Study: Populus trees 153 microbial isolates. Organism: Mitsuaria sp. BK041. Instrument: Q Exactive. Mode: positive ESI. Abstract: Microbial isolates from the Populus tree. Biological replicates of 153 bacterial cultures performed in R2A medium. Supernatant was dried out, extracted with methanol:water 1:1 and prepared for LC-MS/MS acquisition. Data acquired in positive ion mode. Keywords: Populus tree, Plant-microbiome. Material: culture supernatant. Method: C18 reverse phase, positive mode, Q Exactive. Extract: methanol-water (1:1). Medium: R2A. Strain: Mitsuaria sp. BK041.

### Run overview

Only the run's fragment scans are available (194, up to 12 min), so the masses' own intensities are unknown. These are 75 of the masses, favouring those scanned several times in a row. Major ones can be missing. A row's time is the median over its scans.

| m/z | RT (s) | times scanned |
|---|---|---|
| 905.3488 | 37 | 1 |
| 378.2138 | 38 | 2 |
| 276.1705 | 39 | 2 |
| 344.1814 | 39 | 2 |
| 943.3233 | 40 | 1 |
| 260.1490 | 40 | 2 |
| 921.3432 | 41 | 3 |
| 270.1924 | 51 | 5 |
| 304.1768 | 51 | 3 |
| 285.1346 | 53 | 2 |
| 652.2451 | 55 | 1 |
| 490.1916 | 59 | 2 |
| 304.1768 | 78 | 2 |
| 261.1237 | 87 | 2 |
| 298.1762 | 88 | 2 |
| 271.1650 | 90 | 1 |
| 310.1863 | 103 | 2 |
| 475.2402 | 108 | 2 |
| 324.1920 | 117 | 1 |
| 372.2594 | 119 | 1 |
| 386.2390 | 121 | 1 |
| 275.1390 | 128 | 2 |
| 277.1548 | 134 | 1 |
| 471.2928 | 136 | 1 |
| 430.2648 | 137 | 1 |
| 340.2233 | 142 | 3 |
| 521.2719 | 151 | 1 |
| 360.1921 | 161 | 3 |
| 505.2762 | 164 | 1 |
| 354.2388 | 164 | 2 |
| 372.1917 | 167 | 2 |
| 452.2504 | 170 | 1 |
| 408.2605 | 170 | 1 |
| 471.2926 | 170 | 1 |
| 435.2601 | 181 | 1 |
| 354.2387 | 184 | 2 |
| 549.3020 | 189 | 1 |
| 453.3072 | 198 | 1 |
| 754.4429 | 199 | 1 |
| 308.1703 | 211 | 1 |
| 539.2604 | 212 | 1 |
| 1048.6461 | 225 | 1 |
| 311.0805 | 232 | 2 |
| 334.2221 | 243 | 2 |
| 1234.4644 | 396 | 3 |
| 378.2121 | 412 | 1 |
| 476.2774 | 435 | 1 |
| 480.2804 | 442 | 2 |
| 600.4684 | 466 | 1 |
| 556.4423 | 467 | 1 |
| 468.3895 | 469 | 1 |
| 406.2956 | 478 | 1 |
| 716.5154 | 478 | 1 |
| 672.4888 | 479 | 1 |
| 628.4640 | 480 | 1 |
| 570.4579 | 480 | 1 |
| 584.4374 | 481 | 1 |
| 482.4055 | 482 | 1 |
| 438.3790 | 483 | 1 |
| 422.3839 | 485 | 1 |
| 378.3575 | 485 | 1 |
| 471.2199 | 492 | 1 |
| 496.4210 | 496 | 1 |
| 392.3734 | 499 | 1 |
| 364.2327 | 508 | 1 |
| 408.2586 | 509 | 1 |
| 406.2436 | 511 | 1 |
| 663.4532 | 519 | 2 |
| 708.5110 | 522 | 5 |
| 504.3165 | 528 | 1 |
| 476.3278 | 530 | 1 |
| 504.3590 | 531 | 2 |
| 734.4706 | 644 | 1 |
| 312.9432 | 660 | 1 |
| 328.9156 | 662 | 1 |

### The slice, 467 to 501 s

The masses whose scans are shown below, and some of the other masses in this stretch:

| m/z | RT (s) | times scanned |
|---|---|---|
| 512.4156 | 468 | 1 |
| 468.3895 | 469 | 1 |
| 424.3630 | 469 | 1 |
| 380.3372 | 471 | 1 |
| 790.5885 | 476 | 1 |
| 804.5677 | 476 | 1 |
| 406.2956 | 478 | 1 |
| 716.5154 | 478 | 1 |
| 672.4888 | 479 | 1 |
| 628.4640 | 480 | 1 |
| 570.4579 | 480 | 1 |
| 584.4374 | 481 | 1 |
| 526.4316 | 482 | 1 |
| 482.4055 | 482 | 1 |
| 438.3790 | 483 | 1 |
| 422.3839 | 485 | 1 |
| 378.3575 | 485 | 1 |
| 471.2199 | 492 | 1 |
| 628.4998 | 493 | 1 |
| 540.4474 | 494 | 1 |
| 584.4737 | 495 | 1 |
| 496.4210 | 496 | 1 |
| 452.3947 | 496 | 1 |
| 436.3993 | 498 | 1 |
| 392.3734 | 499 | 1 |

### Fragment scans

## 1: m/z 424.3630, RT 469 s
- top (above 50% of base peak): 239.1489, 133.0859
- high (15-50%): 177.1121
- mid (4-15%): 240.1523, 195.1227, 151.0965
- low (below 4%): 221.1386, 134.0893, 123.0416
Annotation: [M+NH4]+ of C22H46O6; probably Laureth-5, CCCCCCCCCCCCOCCOCCOCCOCCOCCO or a near isomer. (p = 0.79). Class: Organooxygen compounds.
Ranked candidates for C22H46O6 [M+NH4]+: Laureth-5, CCCCCCCCCCCCOCCOCCOCCOCCOCCO 44% | CCCCCCCCCCC(C)OCCOCCOCCOCCOCCO 17% | CCCCCCCCCC(CC)OCCOCCOCCOCCOCCO 4% | CCCCCCCC(CCCC)OCCOCCOCCOCCOCCO 3% | not listed 32%
Peak assignments: 239.1489: C10H23O6+ | 195.1227: C8H19O5+ | 151.0965: C6H15O4+

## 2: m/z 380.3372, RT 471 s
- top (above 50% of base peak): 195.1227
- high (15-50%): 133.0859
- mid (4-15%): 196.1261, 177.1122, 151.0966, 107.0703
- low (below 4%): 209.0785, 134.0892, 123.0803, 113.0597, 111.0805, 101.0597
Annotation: Tentatively 3,6,9,12-Tetraoxatetracosan-1-ol, CCCCCCCCCCCCOCCOCCOCCOCCO or a related isomer (C20H42O5, [M+NH4]+). (p = 0.56). Class: Organooxygen compounds.
Peak assignments: 195.1227: C8H19O5+ | 151.0966: C6H15O4+ | 107.0703: C4H11O3+

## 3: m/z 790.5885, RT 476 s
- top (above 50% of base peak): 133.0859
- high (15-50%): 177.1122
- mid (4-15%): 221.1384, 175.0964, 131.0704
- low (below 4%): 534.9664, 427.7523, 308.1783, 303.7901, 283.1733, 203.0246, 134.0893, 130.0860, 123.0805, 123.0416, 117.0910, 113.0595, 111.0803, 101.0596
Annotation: Likely formula C39H80O14 ([M+NH4]+, ion C39H84NO14+). (p = 0.80). Class: Organooxygen compounds.
Ranked candidates for C39H80O14 [M+NH4]+: CCCCCCCCCCCCCOCCOCCOCCOCCOCCOCCOCCOCCOCCOCCOCCOCCOCCO 29% | CC(C)CCCCCCCCCCOCCOCCOCCOCCOCCOCCOCCOCCOCCOCCOCCOCCOCCO 11% | not listed 60%
Peak assignments: 221.1384: C10H21O5+ | 177.1122: C8H17O4+ | 175.0964: C8H15O4+ | 131.0704: C6H11O3+

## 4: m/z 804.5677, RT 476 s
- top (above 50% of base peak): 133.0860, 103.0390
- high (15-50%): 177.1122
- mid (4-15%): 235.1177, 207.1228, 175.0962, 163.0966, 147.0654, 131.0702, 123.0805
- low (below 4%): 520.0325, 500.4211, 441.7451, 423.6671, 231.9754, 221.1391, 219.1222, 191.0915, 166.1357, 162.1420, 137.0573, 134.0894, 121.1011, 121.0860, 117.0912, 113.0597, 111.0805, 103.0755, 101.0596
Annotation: Likely formula C39H78O15 ([M+NH4]+, ion C39H82NO15+). (p = 0.89).
Ranked candidates for C39H78O15 [M+NH4]+: CCCCCCCCCCCCCOCCOCCOCCOCCOCCOCCOCCOCCOCCOCCOCCOCCOCC(=O)O 10% | CCCCCCCCCOCCOCCOCCOCCOCCOCCOCCOCCOCCOCCOCCOCCOCC(=O)OC(C)(C)C (in silico) 3% | not listed 87%
Peak assignments: 235.1177: C10H19O6+ | 207.1228: C9H19O5+ | 177.1122: C8H17O4+ | 175.0962: C8H15O4+ | 163.0966: C7H15O4+ | 147.0654: C6H11O4+ | 131.0702: C6H11O3+ | 123.0805: C8H11O+ | 103.0390: C4H7O3+

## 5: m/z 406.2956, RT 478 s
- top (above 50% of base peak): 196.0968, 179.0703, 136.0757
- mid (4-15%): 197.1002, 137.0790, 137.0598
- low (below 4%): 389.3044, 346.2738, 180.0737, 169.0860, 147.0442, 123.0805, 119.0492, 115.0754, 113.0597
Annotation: [M+H]+ of C24H39NO4; probably methyl 3-(4-hydroxyphenyl)-2-(tetradecanoylamino)propanoate, CCCCCCCCCCCCCC(=O)NC(Cc1ccc(O)cc1)C(=O)OC or a near isomer. (p = 0.72). Class: Carboxylic acids and derivatives.
Peak assignments: 196.0968: C10H14NO3+ | 179.0703: C10H11O3+ | 137.0598: C8H9O2+ | 136.0757: C8H10NO+

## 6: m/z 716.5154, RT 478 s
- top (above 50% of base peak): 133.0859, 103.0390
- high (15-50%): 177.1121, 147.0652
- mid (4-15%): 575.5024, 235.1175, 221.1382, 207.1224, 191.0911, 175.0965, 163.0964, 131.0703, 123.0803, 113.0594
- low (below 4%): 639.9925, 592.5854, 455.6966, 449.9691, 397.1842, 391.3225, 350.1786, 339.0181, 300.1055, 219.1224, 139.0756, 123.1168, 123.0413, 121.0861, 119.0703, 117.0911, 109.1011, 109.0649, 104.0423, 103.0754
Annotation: Likely formula C35H70O13 ([M+NH4]+, ion C35H74NO13+). (p = 0.87). Class: Carboxylic acids and derivatives.
Ranked candidates for C35H70O13 [M+NH4]+: CCCCCCCCCCCCCOCCOCCOCCOCCOCCOCCOCCOCCOCCOCCOCC(=O)O 34% | CCCCCCCCCCCCCOC(=O)COCCOCCOCCOCCOCCOCCOCCOCCOCCOCCO (in silico) 4% | CCCCCCCCCOCCOCCOCCOCCOCCOCCOCCOCCOCCOCCOCC(=O)OC(C)(C)C (in silico) 3% | not listed 59%
Peak assignments: 235.1175: C10H19O6+ | 221.1382: C10H21O5+ | 207.1224: C9H19O5+ | 191.0911: C8H15O5+ | 177.1121: C8H17O4+ | 175.0965: C8H15O4+ | 163.0964: C7H15O4+ | 147.0652: C6H11O4+ | 131.0703: C6H11O3+ | 123.0803: C8H11O+ | 113.0594: C6H9O2+ | 103.0390: C4H7O3+

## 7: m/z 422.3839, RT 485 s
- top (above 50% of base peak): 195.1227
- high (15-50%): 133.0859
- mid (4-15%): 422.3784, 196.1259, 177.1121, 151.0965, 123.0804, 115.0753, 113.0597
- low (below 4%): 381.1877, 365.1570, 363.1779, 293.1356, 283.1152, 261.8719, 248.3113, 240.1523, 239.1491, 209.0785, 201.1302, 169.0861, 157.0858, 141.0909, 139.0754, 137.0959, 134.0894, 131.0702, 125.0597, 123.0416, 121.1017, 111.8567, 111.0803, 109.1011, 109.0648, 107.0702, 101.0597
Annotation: Likely formula C23H48O5 ([M+NH4]+, ion C23H52NO5+). (p = 0.84).
Ranked candidates for C23H48O5 [M+NH4]+: 2-[2-[2-(2-pentadecoxyethoxy)ethoxy]ethoxy]ethanol, CCCCCCCCCCCCCCCOCCOCCOCCOCCO 48% | not listed 52%
Peak assignments: 195.1227: C8H19O5+ | 151.0965: C6H15O4+ | 123.0804: C8H11O+ | 115.0753: C6H11O2+ | 113.0597: C6H9O2+

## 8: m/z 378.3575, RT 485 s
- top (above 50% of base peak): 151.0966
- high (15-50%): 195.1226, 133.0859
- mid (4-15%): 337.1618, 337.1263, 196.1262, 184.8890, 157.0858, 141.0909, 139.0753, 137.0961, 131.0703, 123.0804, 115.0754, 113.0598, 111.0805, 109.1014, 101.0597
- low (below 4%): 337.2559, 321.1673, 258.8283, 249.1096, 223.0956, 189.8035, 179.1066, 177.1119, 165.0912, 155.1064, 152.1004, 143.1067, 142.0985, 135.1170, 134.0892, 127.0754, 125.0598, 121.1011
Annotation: Tentatively 2-[2-(2-pentadecoxyethoxy)ethoxy]ethanol, CCCCCCCCCCCCCCCOCCOCCOCCO or a related isomer (C21H44O4, [M+NH4]+). (p = 0.52).
Peak assignments: 151.0966: C6H15O4+ | 141.0909: C8H13O2+ | 137.0961: C9H13O+ | 131.0703: C6H11O3+ | 123.0804: C8H11O+ | 115.0754: C6H11O2+ | 113.0598: C6H9O2+ | 111.0805: C7H11O+ | 109.1014: C8H13+ | 101.0597: C5H9O2+

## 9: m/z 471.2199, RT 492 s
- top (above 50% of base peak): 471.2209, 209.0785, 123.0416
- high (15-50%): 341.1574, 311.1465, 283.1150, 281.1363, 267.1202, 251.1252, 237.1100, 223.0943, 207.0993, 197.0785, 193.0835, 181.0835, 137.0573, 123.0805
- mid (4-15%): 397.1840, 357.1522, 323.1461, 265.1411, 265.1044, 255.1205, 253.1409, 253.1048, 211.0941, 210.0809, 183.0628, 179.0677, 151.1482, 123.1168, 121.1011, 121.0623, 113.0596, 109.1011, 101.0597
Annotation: Small ions: 151.1482 C11H19+, 123.1168 C9H15+, 123.0805 C8H11O+, 121.1011 C9H13+, 113.0596 C6H9O2+, 109.1011 C8H13+, 101.0597 C5H9O2+. Candidate ion formulas, none certain: C21H36NaO10+ 0.32. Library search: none.

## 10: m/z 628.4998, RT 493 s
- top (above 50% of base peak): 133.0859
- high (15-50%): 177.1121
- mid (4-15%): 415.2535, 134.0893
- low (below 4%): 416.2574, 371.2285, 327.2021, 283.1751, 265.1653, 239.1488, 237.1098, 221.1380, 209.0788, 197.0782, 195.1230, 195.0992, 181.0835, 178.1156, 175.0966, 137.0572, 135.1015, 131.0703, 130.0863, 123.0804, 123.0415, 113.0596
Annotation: Tentatively CCCCCCCCCCCCCCOCCOCCOCCOCCOCCOCCOCCOCCOCCO or a related isomer (C32H66O10, [M+NH4]+). (p = 0.52). Class: Organooxygen compounds.
Peak assignments: 415.2535: C18H39O10+ | 177.1121: C8H17O4+

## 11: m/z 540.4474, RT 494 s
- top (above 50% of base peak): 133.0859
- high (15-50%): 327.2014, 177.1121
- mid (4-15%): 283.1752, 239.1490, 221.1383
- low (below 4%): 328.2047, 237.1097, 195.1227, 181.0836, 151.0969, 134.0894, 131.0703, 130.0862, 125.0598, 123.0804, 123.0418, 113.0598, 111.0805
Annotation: Tentatively CCCCCCCCCCCCCCOCCOCCOCCOCCOCCOCCOCCO or a related isomer (C28H58O8, [M+NH4]+). (p = 0.51). Class: Organooxygen compounds.
Peak assignments: 327.2014: C14H31O8+ | 283.1752: C12H27O7+ | 239.1490: C10H23O6+

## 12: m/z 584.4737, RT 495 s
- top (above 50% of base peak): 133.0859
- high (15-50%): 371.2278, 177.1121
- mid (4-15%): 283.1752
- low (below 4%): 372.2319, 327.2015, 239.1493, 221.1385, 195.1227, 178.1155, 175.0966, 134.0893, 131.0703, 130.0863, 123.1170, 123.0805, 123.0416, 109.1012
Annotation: Tentative composition C30H66NO9+. (p = 0.66). Class: Organooxygen compounds.
Ranked candidates for C30H62O9 [M+NH4]+: CCCCCCCCCCCCCCOCCOCCOCCOCCOCCOCCOCCOCCO 47% | not listed 53%
Peak assignments: 371.2278: C16H35O9+ | 283.1752: C12H27O7+ | 177.1121: C8H17O4+

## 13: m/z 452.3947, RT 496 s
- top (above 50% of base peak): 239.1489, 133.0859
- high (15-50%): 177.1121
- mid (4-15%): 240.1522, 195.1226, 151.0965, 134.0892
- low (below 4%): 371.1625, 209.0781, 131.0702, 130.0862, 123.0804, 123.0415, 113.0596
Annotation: Likely formula C24H50O6 ([M+NH4]+, ion C24H54NO6+). (p = 0.75). Class: Organooxygen compounds.
Peak assignments: 239.1489: C10H23O6+ | 195.1226: C8H19O5+ | 151.0965: C6H15O4+

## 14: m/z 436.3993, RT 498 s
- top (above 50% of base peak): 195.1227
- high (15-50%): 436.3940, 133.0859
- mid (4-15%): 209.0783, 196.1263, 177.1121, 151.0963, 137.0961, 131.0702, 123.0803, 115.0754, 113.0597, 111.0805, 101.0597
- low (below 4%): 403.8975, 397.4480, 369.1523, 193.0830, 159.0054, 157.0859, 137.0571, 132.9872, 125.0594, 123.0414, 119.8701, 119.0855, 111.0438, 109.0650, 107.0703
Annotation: Tentatively 2-[2-[2-(2-hexadecoxyethoxy)ethoxy]ethoxy]ethanol, CCCCCCCCCCCCCCCCOCCOCCOCCOCCO or a related isomer (C24H50O5, [M+NH4]+). (p = 0.67). Class: Organooxygen compounds.
Peak assignments: 195.1227: C8H19O5+ | 151.0963: C6H15O4+ | 137.0961: C9H13O+ | 131.0702: C6H11O3+ | 123.0803: C8H11O+ | 115.0754: C6H11O2+ | 113.0597: C6H9O2+ | 111.0805: C7H11O+ | 101.0597: C5H9O2+

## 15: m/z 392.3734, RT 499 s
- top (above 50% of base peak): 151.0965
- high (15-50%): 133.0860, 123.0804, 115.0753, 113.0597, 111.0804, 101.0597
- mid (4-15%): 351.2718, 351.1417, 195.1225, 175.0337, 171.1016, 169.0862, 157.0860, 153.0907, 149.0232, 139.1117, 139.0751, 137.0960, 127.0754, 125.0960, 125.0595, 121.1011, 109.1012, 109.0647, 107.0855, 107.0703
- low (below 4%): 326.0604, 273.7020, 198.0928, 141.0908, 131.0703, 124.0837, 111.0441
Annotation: Tentative composition C22H50NO4+. (p = 0.68).
Ranked candidates for C22H46O4 [M+NH4]+: 2-[2-(2-hexadecoxyethoxy)ethoxy]ethanol, CCCCCCCCCCCCCCCCOCCOCCOCCO 32% | not listed 68%
Peak assignments: 151.0965: C6H15O4+ | 139.1117: C9H15O+ | 137.0960: C9H13O+ | 127.0754: C7H11O2+ | 125.0960: C8H13O+ | 123.0804: C8H11O+ | 121.1011: C9H13+ | 115.0753: C6H11O2+ | 113.0597: C6H9O2+ | 111.0804: C7H11O+ | 109.1012: C8H13+ | 109.0647: C7H9O+ | 107.0855: C8H11+ | 107.0703: C4H11O3+ | 101.0597: C5H9O2+

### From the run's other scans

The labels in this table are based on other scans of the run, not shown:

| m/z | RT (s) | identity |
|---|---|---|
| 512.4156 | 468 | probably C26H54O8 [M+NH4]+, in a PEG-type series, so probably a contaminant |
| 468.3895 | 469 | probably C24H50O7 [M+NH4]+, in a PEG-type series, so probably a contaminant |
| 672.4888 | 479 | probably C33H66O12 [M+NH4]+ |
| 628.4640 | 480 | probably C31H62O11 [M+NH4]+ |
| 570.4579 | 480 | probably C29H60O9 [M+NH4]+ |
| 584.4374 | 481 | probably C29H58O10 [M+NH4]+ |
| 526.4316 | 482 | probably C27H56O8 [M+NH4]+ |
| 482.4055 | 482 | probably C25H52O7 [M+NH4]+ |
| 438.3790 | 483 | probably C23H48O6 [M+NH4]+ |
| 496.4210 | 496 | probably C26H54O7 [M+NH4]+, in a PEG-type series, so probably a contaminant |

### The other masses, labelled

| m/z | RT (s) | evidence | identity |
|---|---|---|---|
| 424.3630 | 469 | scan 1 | likely Laureth-5 or an isomer, C22H46O6 [M+NH4]+, usually a lab contaminant |
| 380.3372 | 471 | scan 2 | tentatively 3,6,9,12-Tetraoxatetracosan-1-ol or an isomer, C20H42O5 [M+NH4]+, usually a lab contaminant |
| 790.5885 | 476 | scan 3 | probably C39H80O14 [M+NH4]+ |
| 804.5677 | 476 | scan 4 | probably C39H78O15 [M+NH4]+ |
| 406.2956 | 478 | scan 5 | likely methyl 3-(4-hydroxyphenyl)-2-(tetradecanoylamino)propanoate or an isomer, C24H39NO4 [M+H]+ |
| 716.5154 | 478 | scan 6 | probably C35H70O13 [M+NH4]+ |
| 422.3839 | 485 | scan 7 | probably C23H48O5 [M+NH4]+ |
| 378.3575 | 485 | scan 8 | tentatively 2-[2-(2-pentadecoxyethoxy)ethoxy]ethanol or an isomer, C21H44O4 [M+NH4]+, usually a lab contaminant |
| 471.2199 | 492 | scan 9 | unassigned |
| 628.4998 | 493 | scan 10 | tentatively CCCCCCCCCCCCCCOCCOCCOCCOCCOCCOCCOCCOCCOCCO or an isomer, C32H66O10 [M+NH4]+, usually a lab contaminant |
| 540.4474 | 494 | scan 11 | tentatively CCCCCCCCCCCCCCOCCOCCOCCOCCOCCOCCOCCO or an isomer, C28H58O8 [M+NH4]+, usually a lab contaminant |
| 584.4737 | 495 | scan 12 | tentatively C30H66NO9+, in a PEG-type series, so probably a contaminant |
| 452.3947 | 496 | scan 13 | probably C24H50O6 [M+NH4]+, in a PEG-type series, so probably a contaminant |
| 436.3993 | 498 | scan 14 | tentatively 2-[2-[2-(2-hexadecoxyethoxy)ethoxy]ethoxy]ethanol or an isomer, C24H50O5 [M+NH4]+, usually a lab contaminant |
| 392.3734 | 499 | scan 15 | tentatively C22H50NO4+ |